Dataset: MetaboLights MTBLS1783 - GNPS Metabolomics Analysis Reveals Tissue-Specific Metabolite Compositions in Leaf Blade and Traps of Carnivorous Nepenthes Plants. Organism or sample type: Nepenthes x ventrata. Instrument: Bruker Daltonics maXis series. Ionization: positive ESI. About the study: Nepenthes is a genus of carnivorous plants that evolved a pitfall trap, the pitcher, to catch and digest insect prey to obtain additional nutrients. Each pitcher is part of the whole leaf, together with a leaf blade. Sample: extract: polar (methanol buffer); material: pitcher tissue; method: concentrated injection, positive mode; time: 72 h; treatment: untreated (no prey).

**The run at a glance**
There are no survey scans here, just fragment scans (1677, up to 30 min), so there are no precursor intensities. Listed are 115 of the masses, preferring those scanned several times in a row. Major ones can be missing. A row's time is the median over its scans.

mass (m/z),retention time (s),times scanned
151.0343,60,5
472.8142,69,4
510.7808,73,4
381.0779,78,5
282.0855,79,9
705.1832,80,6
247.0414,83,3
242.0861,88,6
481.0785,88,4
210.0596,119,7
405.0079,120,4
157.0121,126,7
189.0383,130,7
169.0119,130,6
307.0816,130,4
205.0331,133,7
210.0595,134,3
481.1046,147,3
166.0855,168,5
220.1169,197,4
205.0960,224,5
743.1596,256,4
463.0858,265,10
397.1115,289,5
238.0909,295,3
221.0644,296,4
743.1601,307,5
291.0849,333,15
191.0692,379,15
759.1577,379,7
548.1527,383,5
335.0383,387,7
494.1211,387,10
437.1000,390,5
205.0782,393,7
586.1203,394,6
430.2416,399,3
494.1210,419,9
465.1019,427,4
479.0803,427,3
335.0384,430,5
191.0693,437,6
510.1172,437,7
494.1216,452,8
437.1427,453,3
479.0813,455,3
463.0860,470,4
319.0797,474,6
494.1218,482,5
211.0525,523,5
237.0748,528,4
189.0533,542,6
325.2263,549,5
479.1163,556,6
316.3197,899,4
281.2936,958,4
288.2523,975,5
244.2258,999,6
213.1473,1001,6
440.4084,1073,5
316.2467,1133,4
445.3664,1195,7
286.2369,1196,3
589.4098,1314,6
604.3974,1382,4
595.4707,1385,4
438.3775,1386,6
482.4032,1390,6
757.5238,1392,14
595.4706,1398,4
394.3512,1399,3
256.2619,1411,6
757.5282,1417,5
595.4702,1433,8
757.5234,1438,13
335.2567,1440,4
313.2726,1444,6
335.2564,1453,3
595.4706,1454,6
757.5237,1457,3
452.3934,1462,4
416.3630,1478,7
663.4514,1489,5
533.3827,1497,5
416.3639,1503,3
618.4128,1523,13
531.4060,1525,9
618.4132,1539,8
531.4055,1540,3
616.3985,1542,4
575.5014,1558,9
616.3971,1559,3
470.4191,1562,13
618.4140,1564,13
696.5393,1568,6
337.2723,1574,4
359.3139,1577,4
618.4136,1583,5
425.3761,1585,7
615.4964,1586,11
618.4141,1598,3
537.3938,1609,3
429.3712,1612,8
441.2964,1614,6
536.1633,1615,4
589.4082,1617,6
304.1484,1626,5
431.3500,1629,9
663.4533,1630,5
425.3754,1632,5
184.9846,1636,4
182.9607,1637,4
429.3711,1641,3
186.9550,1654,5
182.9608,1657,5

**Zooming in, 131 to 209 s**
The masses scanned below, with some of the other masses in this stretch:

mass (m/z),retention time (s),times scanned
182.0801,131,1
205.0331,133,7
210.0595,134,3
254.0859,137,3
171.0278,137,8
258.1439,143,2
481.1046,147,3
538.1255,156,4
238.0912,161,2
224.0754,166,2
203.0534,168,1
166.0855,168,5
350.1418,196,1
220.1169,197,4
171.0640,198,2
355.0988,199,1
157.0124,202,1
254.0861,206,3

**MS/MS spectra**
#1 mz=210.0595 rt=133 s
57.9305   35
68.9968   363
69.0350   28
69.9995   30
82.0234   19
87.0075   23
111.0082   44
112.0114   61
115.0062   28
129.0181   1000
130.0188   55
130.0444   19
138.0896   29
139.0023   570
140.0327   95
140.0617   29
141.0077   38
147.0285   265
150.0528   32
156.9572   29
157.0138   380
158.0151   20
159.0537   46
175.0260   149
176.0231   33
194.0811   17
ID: Likely Citric acid, O=C(O)CC(O)(CC(=O)O)C(=O)O (C6H8O7, [M+NH4]+). Estimated probability 0.82. Class: Carboxylic acids and derivatives. A better scan would help confirm this.
Ranked candidates for C6H8O7 [M+NH4]+: Citric acid, O=C(O)CC(O)(CC(=O)O)C(=O)O 82%; something else 18%
Peak formulas, by exact mass: 68.9968 = C3HO2+; 111.0082 = C5H3O3+; 129.0181 = C5H5O4+; 147.0285 = C5H7O5+; 157.0138 = C6H5O5+

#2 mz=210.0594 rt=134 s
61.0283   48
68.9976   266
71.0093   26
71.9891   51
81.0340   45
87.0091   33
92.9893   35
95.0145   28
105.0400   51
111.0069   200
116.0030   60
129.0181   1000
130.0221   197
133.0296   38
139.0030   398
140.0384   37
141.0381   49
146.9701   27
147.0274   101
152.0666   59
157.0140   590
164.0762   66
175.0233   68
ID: Likely Citric acid, O=C(O)CC(O)(CC(=O)O)C(=O)O (C6H8O7, [M+NH4]+). A better scan would help confirm this. Estimated probability 0.77.
Ranked candidates for C6H8O7 [M+NH4]+: Citric acid, O=C(O)CC(O)(CC(=O)O)C(=O)O 77%; something else 23%
Peak formulas, by exact mass: 61.0283 = C2H5O2+; 68.9976 = C3HO2+; 81.0340 = C5H5O+; 111.0069 = C5H3O3+; 129.0181 = C5H5O4+; 141.0381 = C3H9O6+; 175.0233 = C6H7O6+

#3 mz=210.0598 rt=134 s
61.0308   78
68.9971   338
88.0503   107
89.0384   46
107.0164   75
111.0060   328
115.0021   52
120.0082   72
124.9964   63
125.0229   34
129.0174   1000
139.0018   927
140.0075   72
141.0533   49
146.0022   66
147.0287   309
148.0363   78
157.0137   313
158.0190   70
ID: Likely Citric acid, O=C(O)CC(O)(CC(=O)O)C(=O)O (C6H8O7, [M+NH4]+). Estimated probability 0.81.
Ranked candidates for C6H8O7 [M+NH4]+: Citric acid, O=C(O)CC(O)(CC(=O)O)C(=O)O 81%; something else 19%
Peak formulas, by exact mass: 68.9971 = C3HO2+; 115.0021 = C4H3O4+; 129.0174 = C5H5O4+; 147.0287 = C5H7O5+; 157.0137 = C6H5O5+

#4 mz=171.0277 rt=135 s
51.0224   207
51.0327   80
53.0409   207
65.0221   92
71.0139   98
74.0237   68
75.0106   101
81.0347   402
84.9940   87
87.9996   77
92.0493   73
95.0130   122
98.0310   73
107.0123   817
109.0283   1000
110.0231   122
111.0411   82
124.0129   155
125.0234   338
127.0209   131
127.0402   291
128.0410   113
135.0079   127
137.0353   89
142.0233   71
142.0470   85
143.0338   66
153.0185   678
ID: Likely formula C7H6O5 ([M+H]+, ion C7H7O5+). Estimated probability 0.90. Class: Benzene and substituted derivatives.
Ranked candidates for C7H6O5 [M+H]+: Gallic acid, O=C(O)c1cc(O)c(O)c(O)c1 35%; 4-hydroxy-3,5-dioxocyclohexene-1-carboxylic acid, O=C(O)C1=CC(=O)C(O)C(=O)C1 7%; something else 58%
Peak formulas, by exact mass: 51.0224 = C4H3+; 95.0130 = C5H3O2+; 109.0283 = C6H5O2+; 125.0234 = C6H5O3+; 143.0338 = C6H7O4+; 153.0185 = C7H5O4+

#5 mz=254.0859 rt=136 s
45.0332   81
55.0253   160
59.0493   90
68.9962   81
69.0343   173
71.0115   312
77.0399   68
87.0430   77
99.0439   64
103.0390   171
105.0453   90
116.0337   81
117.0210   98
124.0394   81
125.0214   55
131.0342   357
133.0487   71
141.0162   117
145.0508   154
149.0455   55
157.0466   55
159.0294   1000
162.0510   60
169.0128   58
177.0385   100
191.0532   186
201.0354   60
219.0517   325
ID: Likely formula C8H12O8 ([M+NH4]+, ion C8H16NO8+). Estimated probability 0.93.
Ranked candidates for C8H12O8 [M+NH4]+: COC(=O)C(O)C(O)(CC(=O)O)C(=O)OC 11%; COC(=O)C1OC(O)C(O)OC1C(=O)OC (in silico) 4%; something else 85%
Peak formulas, by exact mass: 45.0332 = C2H5O+; 59.0493 = C3H7O+; 68.9962 = C3HO2+; 69.0343 = C4H5O+; 87.0430 = C4H7O2+; 99.0439 = C5H7O2+; 103.0390 = C4H7O3+; 131.0342 = C5H7O4+; 133.0487 = C5H9O4+; 159.0294 = C6H7O5+; 169.0128 = C7H5O5+; 177.0385 = C6H9O6+

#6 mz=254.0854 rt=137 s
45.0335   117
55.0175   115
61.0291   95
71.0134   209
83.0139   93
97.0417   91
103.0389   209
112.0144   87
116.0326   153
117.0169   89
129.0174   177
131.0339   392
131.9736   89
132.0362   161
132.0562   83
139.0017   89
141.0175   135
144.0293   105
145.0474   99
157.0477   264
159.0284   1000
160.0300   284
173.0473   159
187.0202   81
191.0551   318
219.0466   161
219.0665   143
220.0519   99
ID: Likely formula C8H12O8 ([M+NH4]+, ion C8H16NO8+). Estimated probability 0.94.
Ranked candidates for C8H12O8 [M+NH4]+: COC(=O)C(O)C(O)(CC(=O)O)C(=O)OC 11%; COC(=O)C1OC(O)C(O)OC1C(=O)OC (in silico) 4%; something else 85%
Peak formulas, by exact mass: 45.0335 = C2H5O+; 55.0175 = C3H3O+; 61.0291 = C2H5O2+; 71.0134 = C3H3O2+; 103.0389 = C4H7O3+; 129.0174 = C5H5O4+; 131.0339 = C5H7O4+; 141.0175 = C6H5O4+; 159.0284 = C6H7O5+; 191.0551 = C7H11O6+

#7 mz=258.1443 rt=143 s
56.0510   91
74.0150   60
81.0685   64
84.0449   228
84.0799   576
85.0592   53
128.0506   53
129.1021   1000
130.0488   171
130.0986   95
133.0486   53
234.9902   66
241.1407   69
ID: The ion is C11H20N3O4+. Estimated probability 1.00. Class: Carboxylic acids and derivatives.
Ranked candidates for C11H21N3O5 [M+H-H2O]+: gamma-Glutamyllysine, NCCCCC(NC(=O)CCC(N)C(=O)O)C(=O)O 13%; something else 87%
Peak formulas, by exact mass: 84.0449 = C4H6NO+; 84.0799 = C5H10N+; 129.1021 = C6H13N2O+; 130.0488 = C5H8NO3+; 133.0486 = C5H9O4+

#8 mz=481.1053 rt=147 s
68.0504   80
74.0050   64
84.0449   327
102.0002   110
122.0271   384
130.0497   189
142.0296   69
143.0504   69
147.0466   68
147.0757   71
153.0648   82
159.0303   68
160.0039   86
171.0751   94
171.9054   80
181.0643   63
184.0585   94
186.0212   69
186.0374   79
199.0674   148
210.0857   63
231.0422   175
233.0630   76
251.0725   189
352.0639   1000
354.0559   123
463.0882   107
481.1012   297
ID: Precursor loses C5H7NO3 to 352.0639. Low-mass fragments fit 147.0757 C5H11N2O3+, 130.0497 C5H8NO3+, 84.0449 C4H6NO+. Commonly read as 84.0449 (glutamate or glutamine fragment), though other structures fit.

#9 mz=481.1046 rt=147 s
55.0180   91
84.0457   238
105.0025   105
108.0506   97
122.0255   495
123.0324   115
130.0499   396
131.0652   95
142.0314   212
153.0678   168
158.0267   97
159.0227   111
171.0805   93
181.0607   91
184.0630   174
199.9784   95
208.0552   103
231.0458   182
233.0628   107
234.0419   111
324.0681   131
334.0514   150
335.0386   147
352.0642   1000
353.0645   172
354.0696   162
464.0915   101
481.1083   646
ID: Precursor loses C5H7NO3 to 352.0642. Low-mass fragments fit 130.0499 C5H8NO3+, 55.0180 C3H3O+.

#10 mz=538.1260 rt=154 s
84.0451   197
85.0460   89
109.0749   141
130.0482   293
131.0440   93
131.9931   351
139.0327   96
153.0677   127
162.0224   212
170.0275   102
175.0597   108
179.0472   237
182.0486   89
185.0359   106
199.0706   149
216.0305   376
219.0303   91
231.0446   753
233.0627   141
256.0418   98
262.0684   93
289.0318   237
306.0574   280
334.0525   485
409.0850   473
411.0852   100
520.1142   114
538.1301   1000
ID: Precursor loses C5H7NO3 to 409.0850. Low-mass fragments fit 109.0749 C6H9N2+, 84.0451 C4H6NO+. Commonly read as 84.0451 (glutamate or glutamine fragment), though other structures fit.

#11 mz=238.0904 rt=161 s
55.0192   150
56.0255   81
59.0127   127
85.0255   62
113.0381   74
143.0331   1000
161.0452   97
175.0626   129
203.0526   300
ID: Likely formula C8H12O7 ([M+NH4]+, ion C8H16NO7+). A better scan would help confirm this. Estimated probability 0.92.
Peak formulas, by exact mass: 59.0127 = C2H3O2+; 143.0331 = C6H7O4+

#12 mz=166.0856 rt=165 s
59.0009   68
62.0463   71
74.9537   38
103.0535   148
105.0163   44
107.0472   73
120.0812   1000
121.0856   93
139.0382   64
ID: [M+H]+ of C9H11NO2: Phenylalanine, NC(Cc1ccccc1)C(=O)O. Estimated probability 0.91.
Ranked candidates for C9H11NO2 [M+H]+: Phenylalanine, NC(Cc1ccccc1)C(=O)O 91%; something else 9%
Peak formulas, by exact mass: 103.0535 = C8H7+; 120.0812 = C8H10N+ phenylalanine immonium

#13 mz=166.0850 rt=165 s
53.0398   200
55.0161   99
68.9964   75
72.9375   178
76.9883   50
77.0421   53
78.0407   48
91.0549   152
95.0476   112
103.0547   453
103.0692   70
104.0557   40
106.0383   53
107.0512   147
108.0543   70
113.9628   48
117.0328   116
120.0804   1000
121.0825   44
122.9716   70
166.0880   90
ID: Likely formula C9H11NO2 ([M+H]+, ion C9H12NO2+). Estimated probability 0.92.
Ranked candidates for C9H11NO2 [M+H]+: Phenylalanine, NC(Cc1ccccc1)C(=O)O 29%; something else 71%
Peak formulas, by exact mass: 68.9964 = C3HO2+; 91.0549 = C7H7+; 103.0547 = C8H7+; 117.0328 = C8H5O+; 120.0804 = C8H10N+

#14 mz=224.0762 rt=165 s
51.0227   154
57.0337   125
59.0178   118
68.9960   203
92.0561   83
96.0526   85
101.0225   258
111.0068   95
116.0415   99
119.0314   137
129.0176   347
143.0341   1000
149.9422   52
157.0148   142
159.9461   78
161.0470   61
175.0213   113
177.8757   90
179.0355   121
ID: Ion formula probably C7H14NO7+. Estimated probability 0.60.
Peak formulas, by exact mass: 51.0227 = C4H3+; 57.0337 = C3H5O+; 68.9960 = C3HO2+; 101.0225 = C4H5O3+; 111.0068 = C5H3O3+; 129.0176 = C5H5O4+; 143.0341 = C6H7O4+

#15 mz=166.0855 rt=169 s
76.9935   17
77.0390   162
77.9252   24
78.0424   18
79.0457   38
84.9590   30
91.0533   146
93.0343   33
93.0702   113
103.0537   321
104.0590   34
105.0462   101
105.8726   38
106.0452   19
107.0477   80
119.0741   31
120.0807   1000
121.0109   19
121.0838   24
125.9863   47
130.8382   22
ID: Likely Phenylalanine, NC(Cc1ccccc1)C(=O)O (C9H11NO2, [M+H]+). A better scan would help confirm this. Estimated probability 0.75.
Ranked candidates for C9H11NO2 [M+H]+: Phenylalanine, NC(Cc1ccccc1)C(=O)O 75%; 2-amino-2-cyclohepta-2,4,6-trien-1-ylacetic acid, NC(C(=O)O)C1C=CC=CC=C1 6%; something else 19%
Peak formulas, by exact mass: 77.0390 = C6H5+ phenyl; 91.0533 = C7H7+ benzyl/tropylium; 93.0702 = C7H9+; 103.0537 = C8H7+; 120.0807 = C8H10N+ phenylalanine immonium

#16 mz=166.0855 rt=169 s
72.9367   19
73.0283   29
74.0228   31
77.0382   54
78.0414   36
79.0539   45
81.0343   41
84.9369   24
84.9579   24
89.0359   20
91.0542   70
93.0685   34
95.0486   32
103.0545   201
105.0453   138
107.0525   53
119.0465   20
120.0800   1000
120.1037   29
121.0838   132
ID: [M+H]+ of C9H11NO2: Phenylalanine, NC(Cc1ccccc1)C(=O)O. Estimated probability 0.92. Class: Carboxylic acids and derivatives.
Ranked candidates for C9H11NO2 [M+H]+: Phenylalanine, NC(Cc1ccccc1)C(=O)O 92%; something else 8%
Peak formulas, by exact mass: 77.0382 = C6H5+ phenyl; 79.0539 = C6H7+; 91.0542 = C7H7+ benzyl/tropylium; 103.0545 = C8H7+; 120.0800 = C8H10N+ phenylalanine immonium

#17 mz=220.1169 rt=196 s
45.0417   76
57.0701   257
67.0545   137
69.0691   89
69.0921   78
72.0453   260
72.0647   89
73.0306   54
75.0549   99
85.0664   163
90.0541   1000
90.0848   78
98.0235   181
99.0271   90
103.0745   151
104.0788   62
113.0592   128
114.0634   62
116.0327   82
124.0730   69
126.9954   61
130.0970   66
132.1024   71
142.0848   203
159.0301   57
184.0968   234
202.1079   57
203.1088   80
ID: Likely pantothenic acid, CC(C)(CO)C(O)C(=O)NCCC(=O)O (C9H17NO5, [M+H]+). Estimated probability 0.82.
Ranked candidates for C9H17NO5 [M+H]+: pantothenic acid, CC(C)(CO)C(O)C(=O)NCCC(=O)O 82%; something else 18%
Peak formulas, by exact mass: 57.0701 = C4H9+; 67.0545 = C5H7+; 69.0691 = C5H9+; 90.0541 = C3H8NO2+; 98.0235 = C4H4NO2+; 103.0745 = C5H11O2+; 113.0592 = C6H9O2+; 132.1024 = C6H14NO2+; 184.0968 = C9H14NO3+; 202.1079 = C9H16NO4+

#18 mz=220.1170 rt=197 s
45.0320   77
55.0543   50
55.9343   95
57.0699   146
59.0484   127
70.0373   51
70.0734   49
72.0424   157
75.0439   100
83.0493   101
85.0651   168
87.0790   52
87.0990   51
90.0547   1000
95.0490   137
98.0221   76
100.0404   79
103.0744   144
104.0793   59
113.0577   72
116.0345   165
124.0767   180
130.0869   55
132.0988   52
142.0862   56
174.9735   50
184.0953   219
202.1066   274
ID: Tentative: pantothenic acid (C9H17NO5, [M+H]+), C(CNC(=O)C(O)C(C)(C)CO)C(=O)O, or a close isomer.
Peak formulas, by exact mass: 57.0699 = C4H9+; 59.0484 = C3H7O+; 83.0493 = C5H7O+; 85.0651 = C5H9O+; 90.0547 = C3H8NO2+; 95.0490 = C6H7O+; 103.0744 = C5H11O2+; 116.0345 = C4H6NO3+; 130.0869 = C6H12NO2+; 142.0862 = C7H12NO2+; 202.1066 = C9H16NO4+

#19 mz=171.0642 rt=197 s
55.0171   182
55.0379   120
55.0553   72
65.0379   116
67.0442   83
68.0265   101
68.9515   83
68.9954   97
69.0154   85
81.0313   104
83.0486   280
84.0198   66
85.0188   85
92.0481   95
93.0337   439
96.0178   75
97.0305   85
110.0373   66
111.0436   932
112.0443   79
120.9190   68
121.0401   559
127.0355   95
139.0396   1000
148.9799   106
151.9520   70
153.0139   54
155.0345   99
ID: Likely formula C8H10O4 ([M+H]+, ion C8H11O4+). A better scan would help confirm this. Estimated probability 0.86.
Peak formulas, by exact mass: 55.0171 = C3H3O+; 65.0379 = C5H5+; 83.0486 = C5H7O+; 93.0337 = C6H5O+; 111.0436 = C6H7O2+; 139.0396 = C7H7O3+; 155.0345 = C7H7O4+

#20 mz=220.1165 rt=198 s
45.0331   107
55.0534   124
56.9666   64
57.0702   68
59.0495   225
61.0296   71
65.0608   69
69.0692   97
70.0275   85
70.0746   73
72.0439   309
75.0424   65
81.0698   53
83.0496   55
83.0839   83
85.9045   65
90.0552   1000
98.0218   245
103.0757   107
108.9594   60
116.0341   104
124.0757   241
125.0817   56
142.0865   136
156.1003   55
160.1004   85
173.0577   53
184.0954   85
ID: C9H17NO5, [M+H]+: pantothenic acid or an isomer (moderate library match). CC(C)(CO)C(O)C(=O)NCCC(=O)O. Compound class: Organooxygen compounds.
Peak formulas, by exact mass: 57.0702 = C4H9+; 59.0495 = C3H7O+; 69.0692 = C5H9+; 72.0439 = C3H6NO+; 83.0496 = C5H7O+; 90.0552 = C3H8NO2+; 103.0757 = C5H11O2+; 116.0341 = C4H6NO3+; 124.0757 = C7H10NO+; 142.0865 = C7H12NO2+; 184.0954 = C9H14NO3+

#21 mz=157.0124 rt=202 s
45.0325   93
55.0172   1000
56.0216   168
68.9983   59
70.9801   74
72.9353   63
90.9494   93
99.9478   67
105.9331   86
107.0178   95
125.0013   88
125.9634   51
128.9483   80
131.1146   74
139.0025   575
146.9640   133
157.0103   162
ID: Likely formula C6H4O5 ([M+H]+, ion C6H5O5+). Estimated probability 0.93.
Peak formulas, by exact mass: 55.0172 = C3H3O+

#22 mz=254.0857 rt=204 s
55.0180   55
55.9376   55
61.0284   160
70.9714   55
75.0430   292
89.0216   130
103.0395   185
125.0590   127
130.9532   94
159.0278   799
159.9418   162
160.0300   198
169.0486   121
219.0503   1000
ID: Likely formula C8H12O8 ([M+NH4]+, ion C8H16NO8+). Estimated probability 0.94.
Ranked candidates for C8H12O8 [M+NH4]+: COC(=O)C(O)C(O)(C(=O)OC)C(=O)OC (in silico) 13%; COC(=O)C(O)C(O)(CC(=O)O)C(=O)OC 9%; something else 78%
Peak formulas, by exact mass: 55.0180 = C3H3O+; 61.0284 = C2H5O2+; 75.0430 = C3H7O2+; 103.0395 = C4H7O3+; 125.0590 = C7H9O2+; 159.0278 = C6H7O5+; 219.0503 = C8H11O7+

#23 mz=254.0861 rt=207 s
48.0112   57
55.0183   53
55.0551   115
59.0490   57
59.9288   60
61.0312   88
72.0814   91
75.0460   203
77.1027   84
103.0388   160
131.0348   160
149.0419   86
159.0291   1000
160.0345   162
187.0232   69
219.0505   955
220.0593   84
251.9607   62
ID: Likely formula C8H12O8 ([M+NH4]+, ion C8H16NO8+). Estimated probability 0.96.
Ranked candidates for C8H12O8 [M+NH4]+: COC(=O)C(O)C(O)(C(=O)OC)C(=O)OC (in silico) 13%; COC(=O)C(O)C(O)(CC(=O)O)C(=O)OC 9%; something else 78%
Peak formulas, by exact mass: 55.0183 = C3H3O+; 55.0551 = C4H7+; 59.0490 = C3H7O+; 103.0388 = C4H7O3+; 159.0291 = C6H7O5+; 187.0232 = C7H7O6+; 219.0505 = C8H11O7+

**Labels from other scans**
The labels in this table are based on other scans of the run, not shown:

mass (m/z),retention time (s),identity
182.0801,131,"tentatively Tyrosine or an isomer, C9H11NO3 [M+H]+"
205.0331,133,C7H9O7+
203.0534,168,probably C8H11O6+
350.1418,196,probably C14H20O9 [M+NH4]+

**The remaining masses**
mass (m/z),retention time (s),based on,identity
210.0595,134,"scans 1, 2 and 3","likely Citric acid, C6H8O7 [M+NH4]+"
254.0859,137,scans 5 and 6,probably C8H12O8 [M+NH4]+
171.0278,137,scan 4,probably C7H6O5 [M+H]+
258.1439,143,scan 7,C11H20N3O4+
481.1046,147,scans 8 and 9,unassigned
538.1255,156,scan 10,unassigned
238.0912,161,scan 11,probably C8H12O7 [M+NH4]+
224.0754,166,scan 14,tentatively C7H14NO7+
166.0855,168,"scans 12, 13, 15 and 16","Phenylalanine, C9H11NO2 [M+H]+"
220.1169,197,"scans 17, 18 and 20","likely pantothenic acid, C9H17NO5 [M+H]+"
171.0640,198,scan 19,probably C8H10O4 [M+H]+
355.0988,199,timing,probably [M+Na]+ of the molecule that gives 350.1418 (C14H20O9)
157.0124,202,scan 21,probably C6H4O5 [M+H]+
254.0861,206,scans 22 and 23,probably C8H12O8 [M+NH4]+

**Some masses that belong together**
- At 196 s, 2 masses probably come from one molecule, C14H20O9: 350.1418 [M+NH4]+ and 355.0988 [M+Na]+.